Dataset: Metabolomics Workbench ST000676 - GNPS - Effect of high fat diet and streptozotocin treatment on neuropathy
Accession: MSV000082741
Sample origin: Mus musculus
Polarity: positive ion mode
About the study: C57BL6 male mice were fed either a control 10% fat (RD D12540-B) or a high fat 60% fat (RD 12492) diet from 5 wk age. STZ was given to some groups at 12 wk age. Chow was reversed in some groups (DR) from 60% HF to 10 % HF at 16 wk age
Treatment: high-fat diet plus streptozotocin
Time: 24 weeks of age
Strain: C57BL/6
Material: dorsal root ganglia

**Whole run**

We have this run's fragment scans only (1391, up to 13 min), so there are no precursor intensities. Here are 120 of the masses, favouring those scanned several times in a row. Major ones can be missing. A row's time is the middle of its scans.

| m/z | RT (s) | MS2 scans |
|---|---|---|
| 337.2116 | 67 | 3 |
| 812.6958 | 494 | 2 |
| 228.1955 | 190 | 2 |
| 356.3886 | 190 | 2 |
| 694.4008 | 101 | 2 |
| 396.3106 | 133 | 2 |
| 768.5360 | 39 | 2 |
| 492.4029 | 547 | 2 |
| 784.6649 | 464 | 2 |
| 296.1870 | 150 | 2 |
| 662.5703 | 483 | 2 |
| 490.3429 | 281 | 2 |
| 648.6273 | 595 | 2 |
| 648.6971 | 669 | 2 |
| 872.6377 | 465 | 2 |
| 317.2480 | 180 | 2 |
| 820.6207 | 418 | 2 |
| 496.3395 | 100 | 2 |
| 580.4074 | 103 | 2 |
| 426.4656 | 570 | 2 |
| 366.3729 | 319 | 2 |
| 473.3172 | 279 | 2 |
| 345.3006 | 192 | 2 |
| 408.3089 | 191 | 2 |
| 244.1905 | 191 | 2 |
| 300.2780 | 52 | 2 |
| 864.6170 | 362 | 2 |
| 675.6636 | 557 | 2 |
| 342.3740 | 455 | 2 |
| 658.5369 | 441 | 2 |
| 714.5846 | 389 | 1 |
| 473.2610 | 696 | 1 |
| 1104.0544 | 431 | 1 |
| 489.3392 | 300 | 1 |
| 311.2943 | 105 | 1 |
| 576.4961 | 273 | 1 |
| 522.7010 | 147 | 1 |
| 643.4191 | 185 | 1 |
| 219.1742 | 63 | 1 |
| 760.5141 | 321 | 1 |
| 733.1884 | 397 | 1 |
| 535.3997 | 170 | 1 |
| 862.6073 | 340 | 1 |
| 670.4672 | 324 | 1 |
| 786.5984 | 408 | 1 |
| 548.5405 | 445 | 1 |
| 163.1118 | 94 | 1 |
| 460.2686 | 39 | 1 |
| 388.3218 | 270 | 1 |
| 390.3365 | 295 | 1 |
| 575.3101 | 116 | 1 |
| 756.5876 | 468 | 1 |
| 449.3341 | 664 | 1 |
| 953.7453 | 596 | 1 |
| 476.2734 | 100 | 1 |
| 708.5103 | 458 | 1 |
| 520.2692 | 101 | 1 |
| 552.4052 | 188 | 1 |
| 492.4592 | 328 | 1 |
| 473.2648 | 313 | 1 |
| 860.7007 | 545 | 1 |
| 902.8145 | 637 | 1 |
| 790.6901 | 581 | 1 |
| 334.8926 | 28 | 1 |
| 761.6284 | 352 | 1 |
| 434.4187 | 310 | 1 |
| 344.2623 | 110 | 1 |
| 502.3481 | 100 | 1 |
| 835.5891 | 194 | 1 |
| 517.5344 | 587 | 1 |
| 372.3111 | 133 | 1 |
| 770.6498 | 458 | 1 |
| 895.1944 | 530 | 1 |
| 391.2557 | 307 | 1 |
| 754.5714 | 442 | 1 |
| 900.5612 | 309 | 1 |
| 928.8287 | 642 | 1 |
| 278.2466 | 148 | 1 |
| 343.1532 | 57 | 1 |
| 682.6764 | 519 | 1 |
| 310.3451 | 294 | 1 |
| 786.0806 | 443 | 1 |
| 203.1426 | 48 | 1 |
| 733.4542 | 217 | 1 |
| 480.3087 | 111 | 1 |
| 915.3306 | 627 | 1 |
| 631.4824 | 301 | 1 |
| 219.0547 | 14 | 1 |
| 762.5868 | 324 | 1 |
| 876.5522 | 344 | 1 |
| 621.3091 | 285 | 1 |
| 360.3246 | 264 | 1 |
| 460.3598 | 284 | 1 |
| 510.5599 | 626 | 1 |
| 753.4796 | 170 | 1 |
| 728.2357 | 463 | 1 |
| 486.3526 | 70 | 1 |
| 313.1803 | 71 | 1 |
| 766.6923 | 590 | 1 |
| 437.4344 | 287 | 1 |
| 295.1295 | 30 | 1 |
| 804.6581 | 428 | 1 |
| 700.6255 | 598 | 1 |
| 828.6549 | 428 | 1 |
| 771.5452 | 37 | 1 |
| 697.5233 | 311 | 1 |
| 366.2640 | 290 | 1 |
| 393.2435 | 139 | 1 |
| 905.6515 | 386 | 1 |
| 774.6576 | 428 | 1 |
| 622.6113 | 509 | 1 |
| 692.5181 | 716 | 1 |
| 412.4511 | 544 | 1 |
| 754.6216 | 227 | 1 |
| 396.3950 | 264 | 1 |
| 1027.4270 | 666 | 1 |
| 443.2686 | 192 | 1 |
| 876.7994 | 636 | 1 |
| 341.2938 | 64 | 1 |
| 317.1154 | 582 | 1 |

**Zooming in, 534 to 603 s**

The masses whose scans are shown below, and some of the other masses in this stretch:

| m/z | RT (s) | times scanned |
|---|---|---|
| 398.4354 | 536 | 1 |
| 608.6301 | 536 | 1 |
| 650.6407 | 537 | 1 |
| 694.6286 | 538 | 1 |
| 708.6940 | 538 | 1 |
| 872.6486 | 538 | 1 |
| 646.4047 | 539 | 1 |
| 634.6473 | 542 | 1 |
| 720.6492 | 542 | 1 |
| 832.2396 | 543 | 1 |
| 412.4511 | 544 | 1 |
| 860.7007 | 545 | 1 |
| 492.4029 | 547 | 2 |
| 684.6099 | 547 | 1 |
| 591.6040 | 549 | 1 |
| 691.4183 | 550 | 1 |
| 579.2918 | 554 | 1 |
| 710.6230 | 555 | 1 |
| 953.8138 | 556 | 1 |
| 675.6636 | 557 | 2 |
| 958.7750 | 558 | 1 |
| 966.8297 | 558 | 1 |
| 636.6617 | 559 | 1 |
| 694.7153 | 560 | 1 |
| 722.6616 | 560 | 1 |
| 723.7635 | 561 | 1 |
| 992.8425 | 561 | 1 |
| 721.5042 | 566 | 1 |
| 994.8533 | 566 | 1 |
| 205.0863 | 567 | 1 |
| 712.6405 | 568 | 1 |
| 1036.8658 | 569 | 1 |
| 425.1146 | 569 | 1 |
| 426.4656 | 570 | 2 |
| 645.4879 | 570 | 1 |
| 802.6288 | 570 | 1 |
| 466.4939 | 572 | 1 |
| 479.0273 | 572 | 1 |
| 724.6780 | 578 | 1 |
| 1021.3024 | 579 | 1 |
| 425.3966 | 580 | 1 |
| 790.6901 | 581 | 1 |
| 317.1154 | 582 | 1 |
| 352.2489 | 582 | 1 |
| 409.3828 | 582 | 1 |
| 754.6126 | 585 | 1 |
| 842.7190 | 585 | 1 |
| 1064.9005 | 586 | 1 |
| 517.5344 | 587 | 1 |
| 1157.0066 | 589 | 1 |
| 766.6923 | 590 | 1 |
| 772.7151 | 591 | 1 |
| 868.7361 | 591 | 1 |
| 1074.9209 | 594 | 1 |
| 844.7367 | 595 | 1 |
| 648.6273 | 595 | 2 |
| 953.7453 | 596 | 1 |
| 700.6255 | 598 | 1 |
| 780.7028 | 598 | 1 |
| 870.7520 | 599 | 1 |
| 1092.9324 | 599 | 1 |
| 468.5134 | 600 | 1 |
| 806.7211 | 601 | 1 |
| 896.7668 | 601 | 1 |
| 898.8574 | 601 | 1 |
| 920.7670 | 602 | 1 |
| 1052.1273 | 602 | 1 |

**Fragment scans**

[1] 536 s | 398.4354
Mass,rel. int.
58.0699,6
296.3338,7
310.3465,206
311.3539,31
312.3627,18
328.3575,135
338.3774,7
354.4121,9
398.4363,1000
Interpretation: Composition C26H56NO+; not identified further. This scan alone may not settle the call.
Peak formulas, by exact mass:
- 310.3465 = C21H44N+ (loss of C5H12O)
- 312.3627 = C21H46N+ (loss of C5H10O)
- 328.3575 = C21H46NO+ (loss of C5H10)
- 354.4121 = C24H52N+ (loss of C2H4O)
- 398.4363 = precursor

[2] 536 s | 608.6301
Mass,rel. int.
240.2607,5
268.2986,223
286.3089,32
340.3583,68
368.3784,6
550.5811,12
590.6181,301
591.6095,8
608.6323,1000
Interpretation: Ion C40H82NO2+, likely [M+H]+ of C40H81NO2; structure open.
Peak formulas, by exact mass:
- 268.2986 = C18H38N+
- 286.3089 = C18H40NO+
- 340.3583 = C22H46NO+
- 608.6323 = precursor

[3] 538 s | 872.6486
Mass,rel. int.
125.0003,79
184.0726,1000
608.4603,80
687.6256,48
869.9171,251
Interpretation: ether phosphatidylcholine; PC O-44:8; C52H90NO7P; [M+H]+. Sum composition; the individual chains are not resolved.
Peak formulas, by exact mass:
- 125.0003 = C2H6O4P+
- 184.0726 = C5H15NO4P+

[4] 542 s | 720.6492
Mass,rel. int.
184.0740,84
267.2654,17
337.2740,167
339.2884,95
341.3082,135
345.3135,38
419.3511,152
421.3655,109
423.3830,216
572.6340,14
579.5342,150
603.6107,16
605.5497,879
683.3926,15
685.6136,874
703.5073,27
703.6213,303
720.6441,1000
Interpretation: Lipid: DG 42:3 (C45H82O5, [M+NH4]+).
Peak formulas, by exact mass:
- 337.2740 = C21H37O3+
- 339.2884 = C21H39O3+
- 341.3082 = C24H39N+•
- 345.3135 = C24H41O+
- 419.3511 = C27H47O3+
- 421.3655 = C27H49O3+
- 423.3830 = C27H51O3+
- 579.5342 = C37H71O4+
- 605.5497 = C39H73O4+
- 685.6136 = C45H81O4+ (loss of H2O + NH3)
- 703.6213 = C45H83O5+ (loss of NH3)
- 720.6441 = precursor

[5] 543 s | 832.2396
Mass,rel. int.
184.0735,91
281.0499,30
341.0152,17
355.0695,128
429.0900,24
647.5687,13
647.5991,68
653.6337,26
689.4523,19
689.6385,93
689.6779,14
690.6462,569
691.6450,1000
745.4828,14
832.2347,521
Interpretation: Likely siloxane background ion. This scan alone may not settle the call.

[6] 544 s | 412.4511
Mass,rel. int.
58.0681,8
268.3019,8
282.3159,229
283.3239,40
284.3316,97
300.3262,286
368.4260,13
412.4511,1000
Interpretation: Ion C27H58NO+, likely [M]+ of C27H58NO; structure open.
Peak formulas, by exact mass:
- 282.3159 = C19H40N+
- 284.3316 = C19H42N+
- 300.3262 = C19H42NO+
- 368.4260 = C25H54N+ (loss of C2H4O)
- 412.4511 = precursor

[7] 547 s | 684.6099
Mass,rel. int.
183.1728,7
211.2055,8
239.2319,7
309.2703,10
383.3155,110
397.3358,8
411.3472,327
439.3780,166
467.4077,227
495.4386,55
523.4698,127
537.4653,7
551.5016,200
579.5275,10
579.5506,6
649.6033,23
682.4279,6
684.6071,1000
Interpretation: [M+NH4]+ of TG 38:0, C41H78O6 (rule-based lipid annotation). Only the total of carbons and double bonds is known.
Peak formulas, by exact mass:
- 383.3155 = C23H43O4+
- 411.3472 = C25H47O4+
- 439.3780 = C27H51O4+
- 467.4077 = C29H55O4+
- 495.4386 = C31H59O4+
- 523.4698 = C33H63O4+
- 551.5016 = C35H67O4+
- 684.6071 = precursor

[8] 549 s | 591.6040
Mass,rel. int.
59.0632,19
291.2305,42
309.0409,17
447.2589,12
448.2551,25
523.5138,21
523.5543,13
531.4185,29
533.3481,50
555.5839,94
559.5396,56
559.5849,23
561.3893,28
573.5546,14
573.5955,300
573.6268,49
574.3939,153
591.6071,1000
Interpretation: Neutral losses: H2O to 573.5955, 2 H2O to 555.5839.

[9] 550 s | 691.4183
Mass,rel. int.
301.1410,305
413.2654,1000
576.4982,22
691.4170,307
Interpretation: Tentative composition C40H60NaO8+. This scan alone may not settle the call.
Peak formulas, by exact mass:
- 301.1410 = C16H22NaO4+
- 413.2654 = C24H38NaO4+
- 691.4170 = precursor

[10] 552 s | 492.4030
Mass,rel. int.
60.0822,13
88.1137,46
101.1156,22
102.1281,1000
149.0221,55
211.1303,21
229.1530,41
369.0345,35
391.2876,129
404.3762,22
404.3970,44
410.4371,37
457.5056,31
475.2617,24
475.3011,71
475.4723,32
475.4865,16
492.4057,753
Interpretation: Tentative composition C30H54NO4+. This scan alone may not settle the call.
Peak formulas, by exact mass:
- 102.1281 = C6H16N+
- 391.2876 = C24H39O4+
- 492.4057 = precursor

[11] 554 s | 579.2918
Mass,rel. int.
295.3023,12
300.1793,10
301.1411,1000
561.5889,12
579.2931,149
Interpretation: Composition C32H44NaO8+; not identified further. This scan alone may not settle the call.
Peak formulas, by exact mass:
- 301.1411 = C16H22NaO4+
- 579.2931 = precursor

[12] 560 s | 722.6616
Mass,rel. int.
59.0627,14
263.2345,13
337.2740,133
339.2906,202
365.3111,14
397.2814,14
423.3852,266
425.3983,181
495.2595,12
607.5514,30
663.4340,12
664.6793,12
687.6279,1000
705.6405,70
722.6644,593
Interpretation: diacylglycerol; DG 42:2; C45H84O5; [M+NH4]+.
Peak formulas, by exact mass:
- 337.2740 = C21H37O3+
- 339.2906 = C21H39O3+
- 423.3852 = C27H51O3+
- 425.3983 = C27H53O3+
- 687.6279 = C45H83O4+ (loss of H2O + NH3)
- 705.6405 = C45H85O5+ (loss of NH3)
- 722.6644 = precursor

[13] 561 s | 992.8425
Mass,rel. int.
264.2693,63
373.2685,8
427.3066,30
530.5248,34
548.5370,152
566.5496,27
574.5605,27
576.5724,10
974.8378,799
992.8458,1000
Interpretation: Ion C60H114NO9+, likely [M+H]+ of C60H113NO9; structure open. Class: Sphingolipids.
Candidates for C60H113NO9 [M+H]+, with the chance of each:
- CCCCCCCCC=CCCCCCCCC(=O)OCC1OC(OCC(NC(=O)CCCCCCCCCCCCCCCCC)C(O)C=CCCCCCCCCCCCCC)C(O)C(O)C1O (in silico) 0.09
- CCCCCCC=CCCCCCCCCCC(=O)OC1C(OCC(NC(=O)CCCCCCCCCCCCCCCCC)C(O)C=CCCCCCCCCCCCCC)OC(CO)C(O)C1O (in silico) 0.06
- not listed 0.85
Peak formulas, by exact mass:
- 264.2693 = C18H34N+
- 548.5370 = C36H70NO2+
- 974.8378 = C60H112NO8+ (loss of H2O)
- 992.8458 = precursor

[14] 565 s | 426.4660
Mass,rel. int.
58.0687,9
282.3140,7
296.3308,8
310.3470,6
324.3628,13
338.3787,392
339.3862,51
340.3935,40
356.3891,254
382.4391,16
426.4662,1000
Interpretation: Composition C28H60NO+; not identified further.
Peak formulas, by exact mass:
- 338.3787 = C23H48N+ (loss of C5H12O)
- 340.3935 = C23H50N+ (loss of C5H10O)
- 356.3891 = C23H50NO+ (loss of C5H10)
- 382.4391 = C26H56N+ (loss of C2H4O)
- 426.4662 = precursor

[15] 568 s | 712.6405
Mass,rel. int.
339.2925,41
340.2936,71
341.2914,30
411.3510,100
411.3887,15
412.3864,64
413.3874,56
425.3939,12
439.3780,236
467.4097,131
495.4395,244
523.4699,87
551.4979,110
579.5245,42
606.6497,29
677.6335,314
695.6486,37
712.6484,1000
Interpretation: Composition C43H86NO6+; not identified further.
Peak formulas, by exact mass:
- 339.2925 = C24H37N+•
- 439.3780 = C27H51O4+
- 467.4097 = C29H55O4+
- 495.4395 = C31H59O4+
- 523.4699 = C33H63O4+
- 712.6484 = precursor

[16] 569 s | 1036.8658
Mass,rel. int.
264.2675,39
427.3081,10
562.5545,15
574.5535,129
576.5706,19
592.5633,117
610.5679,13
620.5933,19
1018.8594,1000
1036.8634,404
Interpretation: Ion C62H118NO10+, likely [M+H]+ of C62H117NO10; structure open.
Peak formulas, by exact mass:
- 574.5535 = C38H72NO2+
- 592.5633 = C38H74NO3+
- 1018.8594 = C62H116NO9+ (loss of H2O)

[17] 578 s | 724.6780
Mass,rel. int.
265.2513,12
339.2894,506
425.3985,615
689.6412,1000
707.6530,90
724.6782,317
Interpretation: Level 3: DG 18:1_24:0 | C45H86O5 | [M+NH4]+.
Peak formulas, by exact mass:
- 339.2894 = C21H39O3+
- 425.3985 = C27H53O3+
- 689.6412 = C45H85O4+ (loss of H2O + NH3)
- 707.6530 = C45H87O5+ (loss of NH3)
- 724.6782 = precursor

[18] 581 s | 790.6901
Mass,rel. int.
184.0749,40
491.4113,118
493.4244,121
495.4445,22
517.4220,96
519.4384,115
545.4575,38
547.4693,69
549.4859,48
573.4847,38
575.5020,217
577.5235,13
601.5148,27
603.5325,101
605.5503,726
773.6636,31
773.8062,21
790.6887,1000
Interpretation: [M+NH4]+ of TG 46:3, C49H88O6 (rule-based lipid annotation). Sum composition; the individual chains are not resolved.
Peak formulas, by exact mass:
- 491.4113 = C31H55O4+
- 493.4244 = C31H57O4+
- 517.4220 = C33H57O4+
- 519.4384 = C33H59O4+
- 545.4575 = C35H61O4+
- 547.4693 = C35H63O4+
- 549.4859 = C35H65O4+
- 573.4847 = C37H65O4+
- 575.5020 = C37H67O4+
- 603.5325 = C39H71O4+
- 605.5503 = C39H73O4+
- 773.6636 = C49H89O6+ (loss of NH3)
- 790.6887 = precursor

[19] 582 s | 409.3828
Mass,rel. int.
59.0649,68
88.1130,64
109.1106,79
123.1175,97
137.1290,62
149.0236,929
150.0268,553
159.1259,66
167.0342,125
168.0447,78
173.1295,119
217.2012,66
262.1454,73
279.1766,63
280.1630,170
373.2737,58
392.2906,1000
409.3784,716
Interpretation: Fragments with one fitting formula: 123.1175 C9H15+, 88.1130 C5H14N+.

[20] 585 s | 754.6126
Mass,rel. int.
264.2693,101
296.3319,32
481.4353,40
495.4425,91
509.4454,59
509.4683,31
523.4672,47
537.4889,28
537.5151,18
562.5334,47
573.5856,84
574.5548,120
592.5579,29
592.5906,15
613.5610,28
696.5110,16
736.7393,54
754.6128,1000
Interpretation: Neutral losses: C6H12O6 to 574.5548.

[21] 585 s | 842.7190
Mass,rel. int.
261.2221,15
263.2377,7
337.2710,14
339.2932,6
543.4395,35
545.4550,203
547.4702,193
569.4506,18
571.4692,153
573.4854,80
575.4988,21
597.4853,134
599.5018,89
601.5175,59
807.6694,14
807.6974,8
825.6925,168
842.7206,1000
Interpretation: [M+NH4]+ of TG 50:5, C53H92O6 (rule-based lipid annotation).
Peak formulas, by exact mass:
- 261.2221 = C18H29O+
- 543.4395 = C35H59O4+
- 545.4550 = C35H61O4+
- 547.4702 = C35H63O4+
- 571.4692 = C37H63O4+
- 573.4854 = C37H65O4+
- 597.4853 = C39H65O4+
- 599.5018 = C39H67O4+
- 601.5175 = C39H69O4+
- 825.6925 = C53H93O6+ (loss of NH3)
- 842.7206 = precursor

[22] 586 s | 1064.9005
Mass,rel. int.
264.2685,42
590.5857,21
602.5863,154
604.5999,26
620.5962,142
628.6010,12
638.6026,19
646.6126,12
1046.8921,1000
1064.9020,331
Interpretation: Ion C64H122NO10+, likely [M+H]+ of C64H121NO10; structure open. Class: Sphingolipids.
Candidates for C64H121NO10 [M+H]+, with the chance of each:
- CCCCCCC=CCCCCCCCCCC(=O)OC1C(OCC(NC(=O)C(O)CCCCCCCCCCCCCCCCCCCC)C(O)C=CCCCCCCCCCCCCC)OC(CO)C(O)C1O 0.29
- not listed 0.71
Peak formulas, by exact mass:
- 264.2685 = C18H34N+
- 602.5863 = C40H76NO2+
- 620.5962 = C40H78NO3+
- 1046.8921 = C64H120NO9+ (loss of H2O)
- 1064.9020 = precursor

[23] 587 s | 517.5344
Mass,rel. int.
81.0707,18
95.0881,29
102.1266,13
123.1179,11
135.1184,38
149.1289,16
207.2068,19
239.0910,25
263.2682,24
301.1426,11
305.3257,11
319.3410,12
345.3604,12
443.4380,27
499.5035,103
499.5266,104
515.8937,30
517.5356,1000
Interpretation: Tentative composition C36H69O+. This scan alone may not settle the call.

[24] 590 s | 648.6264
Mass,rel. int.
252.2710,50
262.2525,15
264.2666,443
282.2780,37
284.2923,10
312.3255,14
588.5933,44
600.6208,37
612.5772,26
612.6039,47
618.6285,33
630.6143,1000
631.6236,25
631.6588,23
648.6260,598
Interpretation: The fragments point to ceramide: Cer 18:1;O2/24:1, C42H81NO3, [M+H]+.
Peak formulas, by exact mass:
- 612.6039 = C42H78NO+ (loss of 2 H2O)
- 630.6143 = C42H80NO2+ (loss of H2O)
- 648.6260 = precursor

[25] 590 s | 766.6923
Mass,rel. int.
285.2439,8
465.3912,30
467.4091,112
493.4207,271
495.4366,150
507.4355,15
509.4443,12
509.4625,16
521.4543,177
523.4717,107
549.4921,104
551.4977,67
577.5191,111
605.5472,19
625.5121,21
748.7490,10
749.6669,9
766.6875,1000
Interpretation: Level 3: TG 44:1 | C47H88O6 | [M+NH4]+.
Peak formulas, by exact mass:
- 465.3912 = C29H53O4+
- 467.4091 = C29H55O4+
- 521.4543 = C33H61O4+
- 523.4717 = C33H63O4+
- 549.4921 = C35H65O4+
- 577.5191 = C37H69O4+
- 605.5472 = C39H73O4+
- 766.6875 = precursor

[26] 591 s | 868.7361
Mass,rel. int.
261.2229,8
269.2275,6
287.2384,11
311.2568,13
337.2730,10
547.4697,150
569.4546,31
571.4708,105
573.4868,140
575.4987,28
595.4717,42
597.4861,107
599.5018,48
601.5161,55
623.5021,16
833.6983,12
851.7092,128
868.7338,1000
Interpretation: Level 3: TG 52:6 | C55H94O6 | [M+NH4]+.
Peak formulas, by exact mass:
- 261.2229 = C18H29O+
- 269.2275 = C20H29+
- 287.2384 = C20H31O+
- 311.2568 = C19H35O3+
- 337.2730 = C21H37O3+
- 547.4697 = C35H63O4+
- 569.4546 = C37H61O4+
- 571.4708 = C37H63O4+
- 573.4868 = C37H65O4+
- 595.4717 = C39H63O4+
- 597.4861 = C39H65O4+
- 599.5018 = C39H67O4+
- 601.5161 = C39H69O4+
- 623.5021 = C41H67O4+
- 833.6983 = C55H93O5+ (loss of H2O + NH3)
- 851.7092 = C55H95O6+ (loss of NH3)
- 868.7338 = precursor

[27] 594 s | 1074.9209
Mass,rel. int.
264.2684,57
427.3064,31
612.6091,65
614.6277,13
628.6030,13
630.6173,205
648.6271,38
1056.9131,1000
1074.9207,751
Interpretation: Ion C66H124NO9+, likely [M+H]+ of C66H123NO9; structure open.
Candidates for C66H123NO9 [M+H]+, with the chance of each:
- CCCCCCC=CCCCCCCCCCC(=O)OC1C(OCC(NC(=O)CCCCCCCCCCCCCC=CCCCCCCCC)C(O)C=CCCCCCCCCCCCCC)OC(CO)C(O)C1O (in silico) 0.17
- not listed 0.83
Peak formulas, by exact mass:
- 264.2684 = C18H34N+
- 612.6091 = C42H78NO+
- 630.6173 = C42H80NO2+
- 1056.9131 = C66H122NO8+ (loss of H2O)
- 1074.9207 = precursor

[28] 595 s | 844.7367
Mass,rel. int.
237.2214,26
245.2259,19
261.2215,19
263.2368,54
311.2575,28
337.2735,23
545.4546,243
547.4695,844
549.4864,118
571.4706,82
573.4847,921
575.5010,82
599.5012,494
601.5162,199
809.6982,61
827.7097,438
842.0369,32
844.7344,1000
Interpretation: [M+NH4]+ of TG 50:4, C53H94O6 (rule-based lipid annotation). Sum composition; the individual chains are not resolved.
Peak formulas, by exact mass:
- 263.2368 = C18H31O+
- 545.4546 = C35H61O4+
- 547.4695 = C35H63O4+
- 549.4864 = C35H65O4+
- 571.4706 = C37H63O4+
- 573.4847 = C37H65O4+
- 575.5010 = C37H67O4+
- 599.5012 = C39H67O4+
- 601.5162 = C39H69O4+
- 809.6982 = C53H93O5+ (loss of H2O + NH3)
- 827.7097 = C53H95O6+ (loss of NH3)
- 844.7344 = precursor

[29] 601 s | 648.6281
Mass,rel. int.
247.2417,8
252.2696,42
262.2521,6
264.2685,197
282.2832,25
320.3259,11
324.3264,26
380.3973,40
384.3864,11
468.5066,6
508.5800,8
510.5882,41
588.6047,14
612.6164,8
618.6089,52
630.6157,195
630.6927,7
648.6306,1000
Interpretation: Ion C42H82NO3+, likely [M+H]+ of C42H81NO3; structure open.
Peak formulas, by exact mass:
- 252.2696 = C17H34N+
- 264.2685 = C18H34N+
- 324.3264 = C21H42NO+
- 384.3864 = C24H50NO2+
- 508.5800 = C35H74N+
- 588.6047 = C40H78NO+ (loss of C2H4O2)
- 630.6157 = C42H80NO2+ (loss of H2O)
- 648.6306 = precursor

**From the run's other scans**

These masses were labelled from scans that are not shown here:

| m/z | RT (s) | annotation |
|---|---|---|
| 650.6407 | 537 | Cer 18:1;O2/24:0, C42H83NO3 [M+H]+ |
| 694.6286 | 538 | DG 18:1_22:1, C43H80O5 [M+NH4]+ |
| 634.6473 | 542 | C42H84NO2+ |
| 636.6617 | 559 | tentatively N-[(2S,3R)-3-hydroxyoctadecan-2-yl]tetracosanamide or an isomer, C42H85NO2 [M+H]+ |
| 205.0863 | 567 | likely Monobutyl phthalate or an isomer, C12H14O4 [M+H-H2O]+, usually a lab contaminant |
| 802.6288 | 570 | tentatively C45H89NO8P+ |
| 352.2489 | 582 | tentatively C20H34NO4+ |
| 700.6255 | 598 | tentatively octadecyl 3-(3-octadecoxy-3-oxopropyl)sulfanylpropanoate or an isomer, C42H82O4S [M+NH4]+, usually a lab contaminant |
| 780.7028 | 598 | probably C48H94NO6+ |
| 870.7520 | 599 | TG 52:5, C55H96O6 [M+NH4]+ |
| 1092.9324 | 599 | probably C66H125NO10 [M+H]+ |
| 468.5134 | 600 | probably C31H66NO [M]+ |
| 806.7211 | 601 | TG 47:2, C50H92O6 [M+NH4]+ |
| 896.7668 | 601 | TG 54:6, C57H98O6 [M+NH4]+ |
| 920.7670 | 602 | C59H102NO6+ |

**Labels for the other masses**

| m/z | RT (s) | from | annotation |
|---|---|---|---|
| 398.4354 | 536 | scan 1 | probably C26H56NO+ |
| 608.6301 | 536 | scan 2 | probably C40H81NO2 [M+H]+ |
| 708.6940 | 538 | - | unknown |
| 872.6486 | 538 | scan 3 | PC O-44:8, C52H90NO7P [M+H]+ |
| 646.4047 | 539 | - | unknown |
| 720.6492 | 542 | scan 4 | DG 42:3, C45H82O5 [M+NH4]+ |
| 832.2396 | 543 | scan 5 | probably a siloxane background ion |
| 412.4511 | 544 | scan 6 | probably C27H58NO [M]+ |
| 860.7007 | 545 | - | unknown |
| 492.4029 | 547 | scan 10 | tentatively C30H54NO4+ |
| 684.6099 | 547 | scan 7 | TG 38:0, C41H78O6 [M+NH4]+ |
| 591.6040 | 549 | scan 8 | unknown |
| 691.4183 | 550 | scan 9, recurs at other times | tentatively C40H60NaO8+ (perhaps background, or a peak's tail) |
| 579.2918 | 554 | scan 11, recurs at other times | probably C32H44NaO8+ (perhaps background, or a peak's tail) |
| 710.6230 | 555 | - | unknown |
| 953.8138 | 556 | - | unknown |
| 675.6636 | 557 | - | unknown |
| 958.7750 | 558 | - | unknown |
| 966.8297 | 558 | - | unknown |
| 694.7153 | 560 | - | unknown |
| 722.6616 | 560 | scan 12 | DG 42:2, C45H84O5 [M+NH4]+ |
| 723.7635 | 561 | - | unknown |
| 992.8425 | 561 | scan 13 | probably C60H113NO9 [M+H]+ |
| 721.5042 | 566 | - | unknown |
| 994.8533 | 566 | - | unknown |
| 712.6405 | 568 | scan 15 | C43H86NO6+ |
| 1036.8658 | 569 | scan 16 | probably C62H117NO10 [M+H]+ |
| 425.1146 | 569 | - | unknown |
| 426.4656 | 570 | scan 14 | C28H60NO+ |
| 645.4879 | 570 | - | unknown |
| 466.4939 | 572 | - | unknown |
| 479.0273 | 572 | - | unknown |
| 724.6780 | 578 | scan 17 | DG 18:1_24:0, C45H86O5 [M+NH4]+ |
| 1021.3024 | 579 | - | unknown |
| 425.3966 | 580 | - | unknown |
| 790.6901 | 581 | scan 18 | TG 46:3, C49H88O6 [M+NH4]+ |
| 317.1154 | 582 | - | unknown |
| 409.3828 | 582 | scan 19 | unknown |
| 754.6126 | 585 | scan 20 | unknown |
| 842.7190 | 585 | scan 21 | TG 50:5, C53H92O6 [M+NH4]+ |
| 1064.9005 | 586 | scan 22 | probably C64H121NO10 [M+H]+ |
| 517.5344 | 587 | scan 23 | tentatively C36H69O+ |
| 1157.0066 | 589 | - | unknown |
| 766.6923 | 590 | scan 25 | TG 44:1, C47H88O6 [M+NH4]+ |
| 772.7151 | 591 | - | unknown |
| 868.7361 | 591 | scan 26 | TG 52:6, C55H94O6 [M+NH4]+ |
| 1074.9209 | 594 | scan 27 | probably C66H123NO9 [M+H]+ |
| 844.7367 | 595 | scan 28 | TG 50:4, C53H94O6 [M+NH4]+ |
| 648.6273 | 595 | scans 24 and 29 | Cer 18:1;O2/24:1, C42H81NO3 [M+H]+ |
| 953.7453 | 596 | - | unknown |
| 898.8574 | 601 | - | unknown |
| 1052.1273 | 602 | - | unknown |